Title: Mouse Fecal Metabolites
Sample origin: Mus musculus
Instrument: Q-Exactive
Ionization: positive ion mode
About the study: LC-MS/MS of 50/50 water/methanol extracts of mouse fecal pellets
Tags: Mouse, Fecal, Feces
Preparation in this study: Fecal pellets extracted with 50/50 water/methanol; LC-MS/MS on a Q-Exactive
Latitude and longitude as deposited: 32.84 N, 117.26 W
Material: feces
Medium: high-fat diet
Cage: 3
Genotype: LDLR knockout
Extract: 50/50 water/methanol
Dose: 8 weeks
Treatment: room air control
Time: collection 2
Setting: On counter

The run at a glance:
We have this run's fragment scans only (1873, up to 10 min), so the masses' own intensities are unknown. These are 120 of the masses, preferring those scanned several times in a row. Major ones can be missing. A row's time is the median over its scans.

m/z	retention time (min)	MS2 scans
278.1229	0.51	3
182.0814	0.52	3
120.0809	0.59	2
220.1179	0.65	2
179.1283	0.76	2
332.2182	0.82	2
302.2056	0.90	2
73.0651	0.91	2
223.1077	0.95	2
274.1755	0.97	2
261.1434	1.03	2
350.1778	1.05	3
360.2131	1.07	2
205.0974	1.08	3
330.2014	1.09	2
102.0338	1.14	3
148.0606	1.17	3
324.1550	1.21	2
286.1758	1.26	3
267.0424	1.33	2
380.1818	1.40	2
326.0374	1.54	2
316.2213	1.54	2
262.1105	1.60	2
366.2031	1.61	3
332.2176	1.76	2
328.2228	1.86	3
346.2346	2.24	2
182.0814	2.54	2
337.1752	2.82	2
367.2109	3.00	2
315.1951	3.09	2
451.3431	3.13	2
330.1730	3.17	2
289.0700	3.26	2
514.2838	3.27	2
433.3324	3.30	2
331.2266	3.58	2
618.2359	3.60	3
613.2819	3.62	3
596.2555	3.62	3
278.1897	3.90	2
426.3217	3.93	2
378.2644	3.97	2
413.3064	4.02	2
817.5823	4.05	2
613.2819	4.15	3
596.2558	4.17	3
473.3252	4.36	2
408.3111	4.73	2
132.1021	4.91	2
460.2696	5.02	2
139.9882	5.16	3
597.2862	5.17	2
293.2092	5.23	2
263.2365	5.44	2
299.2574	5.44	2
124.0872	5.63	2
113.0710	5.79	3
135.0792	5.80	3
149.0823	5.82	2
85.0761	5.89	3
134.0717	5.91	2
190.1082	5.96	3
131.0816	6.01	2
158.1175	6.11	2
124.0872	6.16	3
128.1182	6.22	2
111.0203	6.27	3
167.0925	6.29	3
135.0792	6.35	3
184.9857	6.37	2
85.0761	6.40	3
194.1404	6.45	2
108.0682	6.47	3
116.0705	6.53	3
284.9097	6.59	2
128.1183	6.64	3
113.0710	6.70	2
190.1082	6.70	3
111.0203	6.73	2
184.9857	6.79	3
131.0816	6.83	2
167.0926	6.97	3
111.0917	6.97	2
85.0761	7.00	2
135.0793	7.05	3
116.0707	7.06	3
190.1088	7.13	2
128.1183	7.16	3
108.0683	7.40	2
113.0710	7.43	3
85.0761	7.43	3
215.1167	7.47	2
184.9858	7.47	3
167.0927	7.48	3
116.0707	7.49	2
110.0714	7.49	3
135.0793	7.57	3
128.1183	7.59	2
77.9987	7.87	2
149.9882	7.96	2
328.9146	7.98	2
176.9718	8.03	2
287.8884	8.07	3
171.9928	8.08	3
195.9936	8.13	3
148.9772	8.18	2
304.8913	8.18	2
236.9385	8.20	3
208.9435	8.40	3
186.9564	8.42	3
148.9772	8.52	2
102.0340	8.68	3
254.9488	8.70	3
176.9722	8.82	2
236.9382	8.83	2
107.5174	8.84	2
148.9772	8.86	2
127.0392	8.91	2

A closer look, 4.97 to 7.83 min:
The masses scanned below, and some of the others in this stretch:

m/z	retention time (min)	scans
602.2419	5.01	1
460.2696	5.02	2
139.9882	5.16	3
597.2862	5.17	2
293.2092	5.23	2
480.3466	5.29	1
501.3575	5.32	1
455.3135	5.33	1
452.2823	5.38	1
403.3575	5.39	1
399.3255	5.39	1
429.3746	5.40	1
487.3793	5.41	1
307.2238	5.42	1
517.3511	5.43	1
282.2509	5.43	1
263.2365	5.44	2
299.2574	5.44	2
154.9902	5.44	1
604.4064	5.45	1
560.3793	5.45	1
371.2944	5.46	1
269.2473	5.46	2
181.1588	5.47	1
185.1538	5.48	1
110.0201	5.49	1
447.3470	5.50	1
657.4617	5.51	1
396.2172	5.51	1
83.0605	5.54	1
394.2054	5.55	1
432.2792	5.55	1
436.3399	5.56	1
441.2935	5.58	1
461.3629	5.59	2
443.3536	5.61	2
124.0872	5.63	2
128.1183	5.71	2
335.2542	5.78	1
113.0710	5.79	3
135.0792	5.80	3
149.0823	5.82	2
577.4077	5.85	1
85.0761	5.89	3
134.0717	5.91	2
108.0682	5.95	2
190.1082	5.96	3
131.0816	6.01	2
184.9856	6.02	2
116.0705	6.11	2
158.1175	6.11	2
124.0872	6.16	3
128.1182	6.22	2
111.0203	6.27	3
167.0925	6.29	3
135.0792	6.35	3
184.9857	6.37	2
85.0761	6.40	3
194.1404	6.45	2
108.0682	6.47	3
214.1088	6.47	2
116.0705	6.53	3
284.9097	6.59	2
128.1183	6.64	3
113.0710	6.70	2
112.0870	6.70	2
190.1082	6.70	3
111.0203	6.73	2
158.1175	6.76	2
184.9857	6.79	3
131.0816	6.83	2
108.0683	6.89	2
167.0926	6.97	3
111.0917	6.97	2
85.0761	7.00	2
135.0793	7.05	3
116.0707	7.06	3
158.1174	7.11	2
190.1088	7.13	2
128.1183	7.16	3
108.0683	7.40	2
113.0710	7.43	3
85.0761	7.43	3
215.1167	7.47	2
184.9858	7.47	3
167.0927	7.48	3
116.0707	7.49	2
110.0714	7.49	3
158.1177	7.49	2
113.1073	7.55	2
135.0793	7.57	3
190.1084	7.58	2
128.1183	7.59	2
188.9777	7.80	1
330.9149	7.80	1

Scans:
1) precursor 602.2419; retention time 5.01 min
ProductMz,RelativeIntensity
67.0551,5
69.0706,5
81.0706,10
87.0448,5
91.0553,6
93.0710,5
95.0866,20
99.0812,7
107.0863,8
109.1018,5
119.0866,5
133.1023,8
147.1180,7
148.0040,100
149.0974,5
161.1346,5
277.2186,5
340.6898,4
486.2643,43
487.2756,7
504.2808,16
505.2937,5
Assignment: Likely Taurochenodeoxycholic acid 3-sulfate, CC(CCC(=O)NCCS(=O)(=O)O)C1CCC2C3C(O)CC4CC(OS(=O)(=O)O)CCC4(C)C3CCC12C or a close isomer (C26H45NO9S2, [M+Na]+). Another ion of the same compound would help confirm this.
Fragment ions: 67.0551 C5H7+ | 69.0706 C5H9+ | 81.0706 C6H9+ | 87.0448 C4H7O2+ | 91.0553 C7H7+ | 93.0710 C7H9+ | 95.0866 C7H11+ | 99.0812 C6H11O+ | 107.0863 C8H11+ | 109.1018 C8H13+ | 119.0866 C9H11+ | 133.1023 C10H13+ | 147.1180 C11H15+ | 277.2186 C15H33O2S+

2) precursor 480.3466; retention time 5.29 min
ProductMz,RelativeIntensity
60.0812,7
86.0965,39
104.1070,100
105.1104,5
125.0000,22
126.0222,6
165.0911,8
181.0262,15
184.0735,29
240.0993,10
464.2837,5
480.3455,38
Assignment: Likely formula C24H50NO6P ([M+H]+, ion C24H51NO6P+). This scan alone may not settle the call.
Fragment ions: 60.0812 C3H10N+ | 86.0965 C5H12N+ | 104.1070 C5H14NO+ | 125.0000 C2H6O4P+ | 165.0911 C10H13O2+ | 181.0262 C5H10O5P+ | 184.0735 C5H15NO4P+ | 240.0993 C8H19NO5P+ | 480.3455 precursor

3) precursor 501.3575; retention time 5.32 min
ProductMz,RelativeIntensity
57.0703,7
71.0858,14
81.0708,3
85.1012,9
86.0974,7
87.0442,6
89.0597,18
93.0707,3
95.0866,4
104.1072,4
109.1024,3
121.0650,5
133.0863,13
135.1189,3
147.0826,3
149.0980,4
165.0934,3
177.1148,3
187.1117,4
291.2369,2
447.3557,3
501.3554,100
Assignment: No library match. No formula scored well. Low-mass fragments fit 133.0863 C6H13O3+, 104.1072 C5H14NO+, 95.0866 C7H11+, 93.0707 C7H9+, 89.0597 C4H9O2+, 87.0442 C4H7O2+, 86.0974 C5H12N+, 85.1012 C6H13+, 81.0708 C6H9+, 71.0858 C5H11+, 57.0703 C4H9+.

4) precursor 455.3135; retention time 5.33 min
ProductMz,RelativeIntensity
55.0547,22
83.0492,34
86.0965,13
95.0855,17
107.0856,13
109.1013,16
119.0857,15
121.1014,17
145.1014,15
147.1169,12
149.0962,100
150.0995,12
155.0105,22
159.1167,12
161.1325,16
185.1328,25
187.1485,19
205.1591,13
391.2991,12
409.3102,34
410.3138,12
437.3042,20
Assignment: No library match. No formula scored well. Mass differences fit H2O to 437.3042, CH2O2 to 409.3102, CH2O2 + H2O to 391.2991. Low-mass fragments fit 161.1325 C12H17+, 159.1167 C12H15+, 147.1169 C11H15+, 145.1014 C11H13+, 121.1014 C9H13+, 119.0857 C9H11+, 109.1013 C8H13+, 107.0856 C8H11+, 95.0855 C7H11+, 86.0965 C5H12N+, 55.0547 C4H7+.

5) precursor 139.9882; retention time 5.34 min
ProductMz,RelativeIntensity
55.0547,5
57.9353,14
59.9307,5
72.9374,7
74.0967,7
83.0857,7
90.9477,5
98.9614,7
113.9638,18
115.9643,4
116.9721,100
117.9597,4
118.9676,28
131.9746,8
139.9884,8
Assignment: Likely inorganic or metal-containing ion.

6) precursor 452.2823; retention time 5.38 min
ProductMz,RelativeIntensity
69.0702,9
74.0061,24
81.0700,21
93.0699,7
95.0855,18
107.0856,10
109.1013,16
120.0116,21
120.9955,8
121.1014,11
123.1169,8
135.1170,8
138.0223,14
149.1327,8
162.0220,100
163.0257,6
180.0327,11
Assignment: [M+H]+ of C25H41NO4S; best candidate, uncertain: CC(=O)NC(CS(=O)CC=C(C)CCC=C(C)CCC=C(C)CCC=C(C)C)C(=O)O.
Candidates for C25H41NO4S [M+H]+, with the chance of each: CC(=O)NC(CS(=O)CC=C(C)CCC=C(C)CCC=C(C)CCC=C(C)C)C(=O)O, p=52% | not listed, p=48%
Fragment ions: 69.0702 C5H9+ | 74.0061 C2H4NS+ | 81.0700 C6H9+ | 93.0699 C7H9+ | 95.0855 C7H11+ | 107.0856 C8H11+ | 109.1013 C8H13+ | 120.0116 C3H6NO2S+ | 120.9955 C3H5O3S+ | 121.1014 C9H13+ | 123.1169 C9H15+ | 135.1170 C10H15+ | 138.0223 C3H8NO3S+ | 149.1327 C11H17+ | 162.0220 C5H8NO3S+ | 180.0327 C5H10NO4S+

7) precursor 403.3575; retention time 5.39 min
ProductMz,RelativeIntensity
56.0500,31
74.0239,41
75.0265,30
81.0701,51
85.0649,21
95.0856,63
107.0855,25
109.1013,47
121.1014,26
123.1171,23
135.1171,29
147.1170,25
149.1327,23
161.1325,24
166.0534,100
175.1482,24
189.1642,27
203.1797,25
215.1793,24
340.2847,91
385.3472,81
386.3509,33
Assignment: Ion formula C27H47O2+; adduct and structure open.
Candidates for C27H46O2 [M+H]+, with the chance of each: 26-hydroxycholesterol, CC(CO)CCCC(C)C1CCC2C3CC=C4CC(O)CCC4(C)C3CCC12C, p=32% | cholest-5-ene-3beta,24-diol, CC(C)C(O)CCC(C)C1CCC2C3CC=C4CC(O)CCC4(C)C3CCC12C, p=8% | 25-Hydroxycholesterol, CC(CCCC(C)(C)O)C1CCC2C3CC=C4CC(O)CCC4(C)C3CCC12C, p=7% | CCCC(O)C(C)C1CCC2C3CC=C4CC(O)(CC)CCC4(C)C3CCC12C, p=7% | CC(CCC(C)(C)O)C1CCC2C3CC=C4CC(C)(O)CCC4(C)C3CCC12C, p=6% | not listed, p=40%
Fragment ions: 81.0701 C6H9+ | 85.0649 C5H9O+ | 95.0856 C7H11+ | 107.0855 C8H11+ | 109.1013 C8H13+ | 121.1014 C9H13+ | 123.1171 C9H15+ | 135.1171 C10H15+ | 147.1170 C11H15+ | 149.1327 C11H17+ | 161.1325 C12H17+ | 175.1482 C13H19+ | 189.1642 C14H21+ | 203.1797 C15H23+ | 215.1793 C16H23+ | 385.3472 C27H45O+ (loss of H2O)

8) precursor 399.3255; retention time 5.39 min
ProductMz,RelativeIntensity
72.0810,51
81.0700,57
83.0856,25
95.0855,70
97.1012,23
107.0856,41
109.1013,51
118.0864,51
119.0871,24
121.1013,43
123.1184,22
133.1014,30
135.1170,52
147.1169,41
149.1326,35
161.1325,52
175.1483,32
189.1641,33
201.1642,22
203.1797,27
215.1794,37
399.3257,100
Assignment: Likely formula C27H46O4 ([M+H-2H2O]+, ion C27H43O2+). Class: Steroids and steroid derivatives.
Candidates, with the chance of each: 3beta,7beta-Dihydroxy-5beta-cholestan-26-oic acid, CC(CCCC(C)C1CCC2C3C(O)CC4CC(O)CCC4(C)C3CCC12C)C(=O)O as [M+H-2H2O]+, p=21% | 3-hydroxy-5-cholestenoic acid, CC(CCCC(C)C1CCC2C3CC=C4CC(O)CCC4(C)C3CCC12C)C(=O)O as [M+H-H2O]+, p=20% | not listed, p=59%
Fragment ions: 81.0700 C6H9+ | 83.0856 C6H11+ | 95.0855 C7H11+ | 97.1012 C7H13+ | 107.0856 C8H11+ | 109.1013 C8H13+ | 121.1013 C9H13+ | 133.1014 C10H13+ | 135.1170 C10H15+ | 147.1169 C11H15+ | 149.1326 C11H17+ | 161.1325 C12H17+ | 175.1483 C13H19+ | 189.1641 C14H21+ | 201.1642 C15H21+ | 203.1797 C15H23+ | 215.1794 C16H23+ | 399.3257 precursor

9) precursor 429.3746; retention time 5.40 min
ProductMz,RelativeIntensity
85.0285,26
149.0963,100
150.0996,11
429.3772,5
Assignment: Likely formula C29H48O2 ([M+H]+, ion C29H49O2+). Class: Prenol lipids.
Candidates for C29H48O2 [M+H]+, with the chance of each: CC(=CCCC(C)CCCC1(C)CCc2c(C)c(O)c(C)c(C)c2O1)CCCC(C)C, p=10% | Cc1cc(C)c2c(c1C)OC(C)(CCCC(C)CCCC(C)CCCC1(C)CO1)CC2 (in silico), p=3% | not listed, p=87%
Fragment ions: 85.0285 C4H5O2+ | 149.0963 C10H13O+ | 429.3772 precursor

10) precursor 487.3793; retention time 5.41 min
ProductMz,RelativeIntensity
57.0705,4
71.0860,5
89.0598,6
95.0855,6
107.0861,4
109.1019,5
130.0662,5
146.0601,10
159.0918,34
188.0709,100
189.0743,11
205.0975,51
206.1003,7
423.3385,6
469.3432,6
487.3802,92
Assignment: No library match. No formula scored well. Low-mass fragments fit 159.0918 C10H11N2+, 95.0855 C7H11+, 89.0598 C4H9O2+.

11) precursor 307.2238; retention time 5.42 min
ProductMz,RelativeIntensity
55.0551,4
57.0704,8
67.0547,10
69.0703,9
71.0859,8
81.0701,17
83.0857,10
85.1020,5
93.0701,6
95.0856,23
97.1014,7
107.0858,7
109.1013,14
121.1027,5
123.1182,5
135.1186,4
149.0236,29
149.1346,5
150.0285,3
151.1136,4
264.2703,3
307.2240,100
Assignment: Ion formula C17H32NaO3+; adduct and structure open. Another ion of the same compound would help confirm this.
Fragment ions: 55.0551 C4H7+ | 57.0704 C4H9+ | 67.0547 C5H7+ | 69.0703 C5H9+ | 71.0859 C5H11+ | 81.0701 C6H9+ | 83.0857 C6H11+ | 85.1020 C6H13+ | 93.0701 C7H9+ | 95.0856 C7H11+ | 97.1014 C7H13+ | 107.0858 C8H11+ | 109.1013 C8H13+ | 307.2240 precursor

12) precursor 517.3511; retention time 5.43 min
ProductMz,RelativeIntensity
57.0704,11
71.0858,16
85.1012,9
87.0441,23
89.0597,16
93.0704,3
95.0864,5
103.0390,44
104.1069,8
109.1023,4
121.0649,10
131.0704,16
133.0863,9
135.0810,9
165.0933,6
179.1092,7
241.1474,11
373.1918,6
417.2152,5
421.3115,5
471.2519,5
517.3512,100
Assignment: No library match. No formula scored well. Low-mass fragments fit 135.0810 C9H11O+, 109.1023 C8H13+, 104.1069 C5H14NO+, 103.0390 C4H7O3+, 95.0864 C7H11+, 93.0704 C7H9+, 89.0597 C4H9O2+, 87.0441 C4H7O2+, 85.1012 C6H13+, 71.0858 C5H11+, 57.0704 C4H9+.

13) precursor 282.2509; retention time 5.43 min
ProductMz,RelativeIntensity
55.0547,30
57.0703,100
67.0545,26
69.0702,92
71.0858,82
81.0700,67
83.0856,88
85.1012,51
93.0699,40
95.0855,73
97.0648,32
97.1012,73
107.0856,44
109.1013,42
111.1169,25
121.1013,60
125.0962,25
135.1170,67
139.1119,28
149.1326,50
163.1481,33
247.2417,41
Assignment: Best ion formula, uncertain: C18H33O2+. What was isolated is the M+1 isotope of that ion.

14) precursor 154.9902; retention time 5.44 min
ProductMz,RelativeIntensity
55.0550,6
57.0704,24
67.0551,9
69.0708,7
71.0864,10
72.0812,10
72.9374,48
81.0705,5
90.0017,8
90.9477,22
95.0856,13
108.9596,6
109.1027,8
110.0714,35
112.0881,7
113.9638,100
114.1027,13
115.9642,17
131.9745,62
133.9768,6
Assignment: Reads as iron adduct ion (FeC4H7N2O+).

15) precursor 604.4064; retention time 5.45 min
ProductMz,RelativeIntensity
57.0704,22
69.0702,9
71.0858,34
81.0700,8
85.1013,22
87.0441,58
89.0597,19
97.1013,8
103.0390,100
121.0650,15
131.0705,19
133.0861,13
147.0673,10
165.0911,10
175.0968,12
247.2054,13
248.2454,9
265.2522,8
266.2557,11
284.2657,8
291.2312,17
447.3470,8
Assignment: [M+NH4]+ of C31H54O10; best candidate, uncertain: CCCCCCCCCc1ccc(OCCOCCOCCOCCOCCOCCOCCOCC(=O)O)cc1.
Candidates for C31H54O10 [M+NH4]+, with the chance of each: CCCCCCCCCc1ccc(OCCOCCOCCOCCOCCOCCOCCOCC(=O)O)cc1, p=70% | CCC(C)CCC(CC)c1ccc(OCCOCCOCCOCCOCCOCCOCCOCC(=O)O)cc1, p=5% | not listed, p=25%
Fragment ions: 57.0704 C4H9+ | 69.0702 C5H9+ | 71.0858 C5H11+ | 81.0700 C6H9+ | 85.1013 C6H13+ | 87.0441 C4H7O2+ | 89.0597 C4H9O2+ | 97.1013 C7H13+ | 103.0390 C4H7O3+ | 121.0650 C8H9O+ | 131.0705 C6H11O3+ | 133.0861 C6H13O3+ | 165.0911 C10H13O2+ | 175.0968 C8H15O4+ | 247.2054 C17H27O+ | 265.2522 C18H33O+ | 291.2312 C19H31O2+ | 447.3470 C28H47O4+

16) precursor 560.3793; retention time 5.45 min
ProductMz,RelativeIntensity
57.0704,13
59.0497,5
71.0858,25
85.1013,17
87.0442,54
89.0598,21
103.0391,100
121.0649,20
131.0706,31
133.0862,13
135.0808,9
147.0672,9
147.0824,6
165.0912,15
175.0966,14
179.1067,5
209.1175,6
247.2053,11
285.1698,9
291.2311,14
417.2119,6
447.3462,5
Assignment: Tentatively CCCCCCCCCc1ccc(OCCOCCOCCOCCOCCOCCOCC(=O)O)cc1 or a related isomer (C29H50O9, [M+NH4]+).
Candidates for C29H50O9 [M+NH4]+, with the chance of each: CCCCCCCCCc1ccc(OCCOCCOCCOCCOCCOCCOCC(=O)O)cc1, p=36% | CCC(C)CCC(CC)c1ccc(OCCOCCOCCOCCOCCOCCOCC(=O)O)cc1, p=8% | not listed, p=56%
Fragment ions: 57.0704 C4H9+ | 59.0497 C3H7O+ | 71.0858 C5H11+ | 85.1013 C6H13+ | 87.0442 C4H7O2+ | 89.0598 C4H9O2+ | 103.0391 C4H7O3+ | 121.0649 C8H9O+ | 131.0706 C6H11O3+ | 133.0862 C6H13O3+ | 135.0808 C9H11O+ | 165.0912 C10H13O2+ | 175.0966 C8H15O4+ | 179.1067 C11H15O2+ | 209.1175 C12H17O3+ | 247.2053 C17H27O+ | 285.1698 C15H25O5+ | 291.2311 C19H31O2+ | 417.2119 C20H33O9+ | 447.3462 C28H47O4+

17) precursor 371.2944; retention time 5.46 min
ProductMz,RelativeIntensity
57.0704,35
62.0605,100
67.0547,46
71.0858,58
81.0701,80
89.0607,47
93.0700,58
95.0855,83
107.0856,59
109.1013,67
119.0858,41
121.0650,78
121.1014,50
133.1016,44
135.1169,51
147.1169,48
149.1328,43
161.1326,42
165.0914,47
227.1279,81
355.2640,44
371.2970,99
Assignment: Ion formula C25H39O2+; adduct and structure open.
Fragment ions: 57.0704 C4H9+ | 67.0547 C5H7+ | 71.0858 C5H11+ | 81.0701 C6H9+ | 93.0700 C7H9+ | 95.0855 C7H11+ | 107.0856 C8H11+ | 109.1013 C8H13+ | 119.0858 C9H11+ | 121.0650 C8H9O+ | 121.1014 C9H13+ | 133.1016 C10H13+ | 135.1169 C10H15+ | 147.1169 C11H15+ | 149.1328 C11H17+ | 161.1326 C12H17+ | 165.0914 C10H13O2+ | 355.2640 C24H35O2+ (loss of CH4) | 371.2970 precursor

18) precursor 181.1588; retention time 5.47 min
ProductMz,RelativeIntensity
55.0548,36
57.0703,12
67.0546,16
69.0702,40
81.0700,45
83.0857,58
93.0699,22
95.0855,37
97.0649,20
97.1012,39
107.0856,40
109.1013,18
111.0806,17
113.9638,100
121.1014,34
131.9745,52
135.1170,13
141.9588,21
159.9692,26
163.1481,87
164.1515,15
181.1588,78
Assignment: Ion formula C12H21O+; adduct and structure open.
Fragment ions: 55.0548 C4H7+ | 57.0703 C4H9+ | 67.0546 C5H7+ | 69.0702 C5H9+ | 81.0700 C6H9+ | 83.0857 C6H11+ (loss of C6H10O) | 93.0699 C7H9+ (loss of C5H12O) | 95.0855 C7H11+ (loss of C5H10O) | 97.0649 C6H9O+ (loss of C6H12) | 97.1012 C7H13+ (loss of C5H8O) | 107.0856 C8H11+ (loss of C4H10O) | 109.1013 C8H13+ (loss of C4H8O) | 111.0806 C7H11O+ (loss of C5H10) | 121.1014 C9H13+ (loss of C3H8O) | 135.1170 C10H15+ (loss of C2H6O) | 163.1481 C12H19+ (loss of H2O) | 181.1588 precursor

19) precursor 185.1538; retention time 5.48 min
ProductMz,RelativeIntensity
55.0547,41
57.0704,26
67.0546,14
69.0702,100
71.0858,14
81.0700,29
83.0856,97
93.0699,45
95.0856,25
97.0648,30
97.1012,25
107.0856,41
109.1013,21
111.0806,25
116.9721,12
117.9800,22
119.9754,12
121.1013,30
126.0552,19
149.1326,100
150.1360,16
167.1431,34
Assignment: Likely delta-Undecalactone, CCCCCCC1CCCC(=O)O1 or a close isomer (C11H20O2, [M+H]+).
Candidates, with the chance of each: delta-Undecalactone, CCCCCCC1CCCC(=O)O1 as [M+H]+, p=21% | 11-hydroxyundecanoic acid, O=C(O)CCCCCCCCCCO as [M+H-H2O]+, p=6% | CCCCCCC1(C)CCC(=O)O1 as [M+H]+, p=4% | not listed, p=69%
Fragment ions: 55.0547 C4H7+ | 57.0704 C4H9+ | 67.0546 C5H7+ | 69.0702 C5H9+ | 71.0858 C5H11+ | 81.0700 C6H9+ | 83.0856 C6H11+ | 93.0699 C7H9+ | 95.0856 C7H11+ (loss of C4H10O2) | 97.0648 C6H9O+ (loss of C5H12O) | 97.1012 C7H13+ (loss of C4H8O2) | 107.0856 C8H11+ | 109.1013 C8H13+ (loss of C3H8O2) | 111.0806 C7H11O+ (loss of C4H10O) | 121.1013 C9H13+ | 149.1326 C11H17+ (loss of 2 H2O) | 167.1431 C11H19O+ (loss of H2O)

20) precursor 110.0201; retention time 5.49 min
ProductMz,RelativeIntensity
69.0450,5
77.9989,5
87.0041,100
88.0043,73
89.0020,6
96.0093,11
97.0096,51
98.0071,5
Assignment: Likely inorganic or metal-containing ion. This scan alone may not settle the call.

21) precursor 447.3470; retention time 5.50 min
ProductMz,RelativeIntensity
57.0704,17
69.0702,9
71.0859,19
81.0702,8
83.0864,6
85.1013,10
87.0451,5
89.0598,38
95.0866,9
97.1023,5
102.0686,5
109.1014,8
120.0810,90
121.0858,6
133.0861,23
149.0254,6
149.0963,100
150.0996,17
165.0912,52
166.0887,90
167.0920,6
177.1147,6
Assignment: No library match. No formula scored well. Low-mass fragments fit 120.0810 C8H10N+, 109.1014 C8H13+, 95.0866 C7H11+, 89.0598 C4H9O2+, 87.0451 C4H7O2+, 85.1013 C6H13+, 83.0864 C6H11+, 81.0702 C6H9+, 71.0859 C5H11+, 69.0702 C5H9+, 57.0704 C4H9+.

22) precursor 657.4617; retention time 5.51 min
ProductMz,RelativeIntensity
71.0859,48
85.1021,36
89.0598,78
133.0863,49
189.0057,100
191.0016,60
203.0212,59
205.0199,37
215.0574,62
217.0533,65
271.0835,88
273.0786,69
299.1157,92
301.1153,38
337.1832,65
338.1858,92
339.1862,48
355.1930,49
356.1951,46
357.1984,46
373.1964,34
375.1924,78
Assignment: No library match. Tentative formulas, best first: C35H66N2O7P+ 0.09. Low-mass fragments fit 133.0863 C6H13O3+, 89.0598 C4H9O2+, 85.1021 C6H13+, 71.0859 C5H11+.

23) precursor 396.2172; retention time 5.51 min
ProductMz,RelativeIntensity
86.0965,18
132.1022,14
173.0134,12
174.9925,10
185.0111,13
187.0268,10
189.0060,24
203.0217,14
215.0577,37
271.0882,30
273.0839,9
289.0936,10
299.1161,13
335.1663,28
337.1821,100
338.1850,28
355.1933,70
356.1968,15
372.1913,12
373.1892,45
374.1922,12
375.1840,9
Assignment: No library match. No formula scored well. Low-mass fragments fit 86.0965 C5H12N+.

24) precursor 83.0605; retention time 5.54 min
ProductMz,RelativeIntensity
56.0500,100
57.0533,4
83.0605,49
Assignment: Likely formula C4H6N2 ([M+H]+, ion C4H7N2+).
Candidates for C4H6N2 [M+H]+, with the chance of each: Fomepizole, Cc1cn[nH]c1, p=15% | 4-methylimidazole, Cc1cnc[nH]1, p=8% | 1-Methylimidazole, Cn1ccnc1, p=8% | 2-Methylimidazole, Cc1ncc[nH]1, p=4% | not listed, p=65%
Fragment ions: 56.0500 C3H6N+ (loss of HCN) | 83.0605 precursor

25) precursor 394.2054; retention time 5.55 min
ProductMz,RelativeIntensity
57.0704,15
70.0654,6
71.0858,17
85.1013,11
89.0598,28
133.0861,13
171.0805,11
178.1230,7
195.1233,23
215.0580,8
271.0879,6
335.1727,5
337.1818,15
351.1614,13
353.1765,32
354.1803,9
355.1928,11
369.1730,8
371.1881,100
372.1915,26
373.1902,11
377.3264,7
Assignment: Best ion formula, uncertain: C17H32NO9+. The call may need more than this one scan. Some main peaks are unassigned, so the spectrum may be mixed.

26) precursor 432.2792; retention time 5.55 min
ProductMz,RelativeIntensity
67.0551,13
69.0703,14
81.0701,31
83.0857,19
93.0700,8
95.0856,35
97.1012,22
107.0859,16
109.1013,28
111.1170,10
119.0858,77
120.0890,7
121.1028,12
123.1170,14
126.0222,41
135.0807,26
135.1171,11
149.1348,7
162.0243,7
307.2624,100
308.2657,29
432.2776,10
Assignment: Likely formula C22H41NO5S ([M+H]+, ion C22H42NO5S+).
Fragment ions: 67.0551 C5H7+ | 69.0703 C5H9+ | 81.0701 C6H9+ | 83.0857 C6H11+ | 93.0700 C7H9+ | 95.0856 C7H11+ | 97.1012 C7H13+ | 107.0859 C8H11+ | 109.1013 C8H13+ | 111.1170 C8H15+ | 119.0858 C9H11+ | 123.1170 C9H15+ | 126.0222 C2H8NO3S+ | 135.0807 C9H11O+ | 135.1171 C10H15+ | 307.2624 C20H35O2+ | 432.2776 precursor

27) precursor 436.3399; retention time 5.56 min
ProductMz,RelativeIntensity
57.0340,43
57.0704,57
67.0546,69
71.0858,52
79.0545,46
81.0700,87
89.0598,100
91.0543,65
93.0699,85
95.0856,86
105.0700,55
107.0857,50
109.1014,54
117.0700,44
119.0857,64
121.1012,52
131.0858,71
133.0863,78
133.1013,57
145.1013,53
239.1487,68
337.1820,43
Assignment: Tentatively the lipid MG 23:5 (C26H42O4, [M+NH4]+).
Fragment ions: 57.0340 C3H5O+ | 57.0704 C4H9+ | 67.0546 C5H7+ | 71.0858 C5H11+ | 79.0545 C6H7+ | 81.0700 C6H9+ | 91.0543 C7H7+ | 93.0699 C7H9+ | 95.0856 C7H11+ | 105.0700 C8H9+ | 107.0857 C8H11+ | 109.1014 C8H13+ | 117.0700 C9H9+ | 119.0857 C9H11+ | 121.1012 C9H13+ | 131.0858 C10H11+ | 133.1013 C10H13+ | 145.1013 C11H13+

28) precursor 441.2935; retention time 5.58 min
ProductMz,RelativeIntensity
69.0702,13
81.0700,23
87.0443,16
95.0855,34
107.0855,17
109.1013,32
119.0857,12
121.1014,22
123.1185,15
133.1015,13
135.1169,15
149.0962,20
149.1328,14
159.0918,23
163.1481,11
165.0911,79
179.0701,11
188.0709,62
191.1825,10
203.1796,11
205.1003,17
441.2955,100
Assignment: Appears at about the same time as scan 27, and together they fit one molecule, C26H42O4, as [M+NH4]+ there and [M+Na]+ here. From this scan alone: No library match. No formula scored well. Low-mass fragments fit 163.1481 C12H19+, 159.0918 C10H11N2+, 149.1328 C11H17+, 135.1169 C10H15+, 133.1015 C10H13+, 121.1014 C9H13+, 119.0857 C9H11+, 109.1013 C8H13+, 107.0855 C8H11+, 95.0855 C7H11+, 87.0443 C4H7O2+, 81.0700 C6H9+, 69.0702 C5H9+.

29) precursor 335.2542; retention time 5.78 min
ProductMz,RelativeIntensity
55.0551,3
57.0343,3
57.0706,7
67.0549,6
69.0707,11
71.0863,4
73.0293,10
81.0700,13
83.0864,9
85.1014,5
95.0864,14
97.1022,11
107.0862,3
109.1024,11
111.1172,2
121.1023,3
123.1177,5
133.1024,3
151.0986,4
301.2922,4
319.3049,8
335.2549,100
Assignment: Best ion formula, uncertain: C19H36NaO3+.
Fragment ions: 55.0551 C4H7+ | 57.0343 C3H5O+ | 57.0706 C4H9+ | 67.0549 C5H7+ | 69.0707 C5H9+ | 71.0863 C5H11+ | 73.0293 C3H5O2+ | 81.0700 C6H9+ | 83.0864 C6H11+ | 85.1014 C6H13+ | 95.0864 C7H11+ | 97.1022 C7H13+ | 107.0862 C8H11+ | 111.1172 C8H15+ | 121.1023 C9H13+ | 123.1177 C9H15+ | 335.2549 precursor

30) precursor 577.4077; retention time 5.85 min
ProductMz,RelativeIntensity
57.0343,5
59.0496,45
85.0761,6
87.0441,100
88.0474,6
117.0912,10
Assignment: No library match. Tentative formulas, best first: C29H57N2O9+ 0.13. Low-mass fragments fit 87.0441 C4H7O2+, 85.0761 C4H9N2+, 59.0496 C3H7O+.

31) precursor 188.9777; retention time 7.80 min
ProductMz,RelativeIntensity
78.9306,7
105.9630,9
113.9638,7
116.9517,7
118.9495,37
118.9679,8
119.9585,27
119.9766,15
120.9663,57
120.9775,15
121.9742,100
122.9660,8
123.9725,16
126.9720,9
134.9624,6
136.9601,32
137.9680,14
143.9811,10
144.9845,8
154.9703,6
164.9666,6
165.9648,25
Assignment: Likely inorganic or metal-containing ion.

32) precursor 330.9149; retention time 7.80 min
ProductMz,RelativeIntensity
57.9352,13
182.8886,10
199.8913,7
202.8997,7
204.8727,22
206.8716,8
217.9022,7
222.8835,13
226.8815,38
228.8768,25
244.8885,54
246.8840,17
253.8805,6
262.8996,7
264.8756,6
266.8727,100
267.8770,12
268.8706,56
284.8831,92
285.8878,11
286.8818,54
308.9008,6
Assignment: Likely inorganic or metal-containing ion.

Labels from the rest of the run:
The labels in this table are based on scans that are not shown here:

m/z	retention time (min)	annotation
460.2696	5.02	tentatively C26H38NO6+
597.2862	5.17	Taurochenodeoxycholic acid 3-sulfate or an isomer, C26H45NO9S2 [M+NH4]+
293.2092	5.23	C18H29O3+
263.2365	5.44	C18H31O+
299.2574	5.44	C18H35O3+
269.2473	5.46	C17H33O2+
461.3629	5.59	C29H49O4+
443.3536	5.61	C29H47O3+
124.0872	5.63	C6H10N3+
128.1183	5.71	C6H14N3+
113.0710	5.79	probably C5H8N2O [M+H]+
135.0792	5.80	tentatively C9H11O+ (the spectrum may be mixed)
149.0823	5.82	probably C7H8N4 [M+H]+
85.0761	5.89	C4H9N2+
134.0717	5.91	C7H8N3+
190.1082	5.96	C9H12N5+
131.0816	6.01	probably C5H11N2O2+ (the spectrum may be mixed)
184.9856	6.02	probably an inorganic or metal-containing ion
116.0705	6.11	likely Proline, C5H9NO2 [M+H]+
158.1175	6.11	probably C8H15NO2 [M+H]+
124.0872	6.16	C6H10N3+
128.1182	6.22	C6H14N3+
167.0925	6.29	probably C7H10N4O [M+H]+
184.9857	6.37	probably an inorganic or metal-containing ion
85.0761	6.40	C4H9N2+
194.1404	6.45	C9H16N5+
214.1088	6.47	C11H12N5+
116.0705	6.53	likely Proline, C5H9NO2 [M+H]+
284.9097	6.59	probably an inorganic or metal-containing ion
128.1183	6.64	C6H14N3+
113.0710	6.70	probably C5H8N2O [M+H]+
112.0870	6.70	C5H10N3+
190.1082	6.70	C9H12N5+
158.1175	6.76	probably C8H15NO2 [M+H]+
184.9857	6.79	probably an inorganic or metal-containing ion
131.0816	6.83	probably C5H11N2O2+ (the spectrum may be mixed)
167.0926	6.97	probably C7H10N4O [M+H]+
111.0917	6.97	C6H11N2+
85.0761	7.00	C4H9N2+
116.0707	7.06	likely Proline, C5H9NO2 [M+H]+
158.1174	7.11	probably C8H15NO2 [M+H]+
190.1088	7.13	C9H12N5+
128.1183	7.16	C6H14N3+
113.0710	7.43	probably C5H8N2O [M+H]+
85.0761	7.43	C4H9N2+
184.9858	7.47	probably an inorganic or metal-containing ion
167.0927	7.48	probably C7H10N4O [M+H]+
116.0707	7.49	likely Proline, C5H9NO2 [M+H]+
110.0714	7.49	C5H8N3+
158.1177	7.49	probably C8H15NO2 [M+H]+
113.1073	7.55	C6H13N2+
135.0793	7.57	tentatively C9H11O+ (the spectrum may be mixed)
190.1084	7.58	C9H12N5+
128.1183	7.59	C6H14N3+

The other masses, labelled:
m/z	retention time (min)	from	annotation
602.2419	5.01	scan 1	likely Taurochenodeoxycholic acid 3-sulfate or an isomer, C26H45NO9S2 [M+Na]+
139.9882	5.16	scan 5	probably an inorganic or metal-containing ion
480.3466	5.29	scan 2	probably C24H50NO6P [M+H]+
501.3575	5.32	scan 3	no label
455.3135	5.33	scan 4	no label
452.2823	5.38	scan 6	tentatively CC(=O)NC(CS(=O)CC=C(C)CCC=C(C)CCC=C(C)CCC=C(C)C)C(=O)O, C25H41NO4S [M+H]+
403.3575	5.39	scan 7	C27H47O2+
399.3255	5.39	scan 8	probably C27H46O4 [M+H-2H2O]+
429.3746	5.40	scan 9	probably C29H48O2 [M+H]+
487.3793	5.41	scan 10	no label
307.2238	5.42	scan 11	probably C17H32NaO3+
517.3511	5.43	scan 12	no label
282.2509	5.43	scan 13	perhaps an isotope peak of C18H33O2+
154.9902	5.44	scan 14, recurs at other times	probably an iron adduct ion (perhaps background, or a peak's tail)
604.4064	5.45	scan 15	tentatively CCCCCCCCCc1ccc(OCCOCCOCCOCCOCCOCCOCCOCC(=O)O)cc1, C31H54O10 [M+NH4]+, usually a lab contaminant
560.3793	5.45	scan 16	tentatively CCCCCCCCCc1ccc(OCCOCCOCCOCCOCCOCCOCC(=O)O)cc1 or an isomer, C29H50O9 [M+NH4]+, usually a lab contaminant
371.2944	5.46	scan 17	C25H39O2+
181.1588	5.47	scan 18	C12H21O+
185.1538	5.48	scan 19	likely delta-Undecalactone or an isomer, C11H20O2 [M+H]+
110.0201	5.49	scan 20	probably an inorganic or metal-containing ion
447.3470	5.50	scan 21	no label
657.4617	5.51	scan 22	no label
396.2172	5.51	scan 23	no label
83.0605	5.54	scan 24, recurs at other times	probably C4H6N2 [M+H]+ (perhaps background, or a peak's tail)
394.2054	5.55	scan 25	tentatively C17H32NO9+ (the spectrum may be mixed)
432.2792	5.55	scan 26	probably C22H41NO5S [M+H]+
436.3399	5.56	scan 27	tentatively MG 23:5, C26H42O4 [M+NH4]+
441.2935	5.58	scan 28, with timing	probably [M+Na]+ of the molecule that gives 436.3399 (tentatively MG 23:5)
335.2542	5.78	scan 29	tentatively C19H36NaO3+
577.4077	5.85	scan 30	no label
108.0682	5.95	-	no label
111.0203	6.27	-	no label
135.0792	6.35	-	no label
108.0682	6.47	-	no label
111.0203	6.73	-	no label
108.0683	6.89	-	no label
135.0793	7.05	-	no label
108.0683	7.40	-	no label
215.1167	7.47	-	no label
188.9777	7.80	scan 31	probably an inorganic or metal-containing ion
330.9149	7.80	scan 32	probably an inorganic or metal-containing ion

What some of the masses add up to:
- At 5.56 min, 2 masses probably come from one molecule, tentatively MG 23:5 (C26H42O4): 436.3399 [M+NH4]+ and 441.2935 [M+Na]+.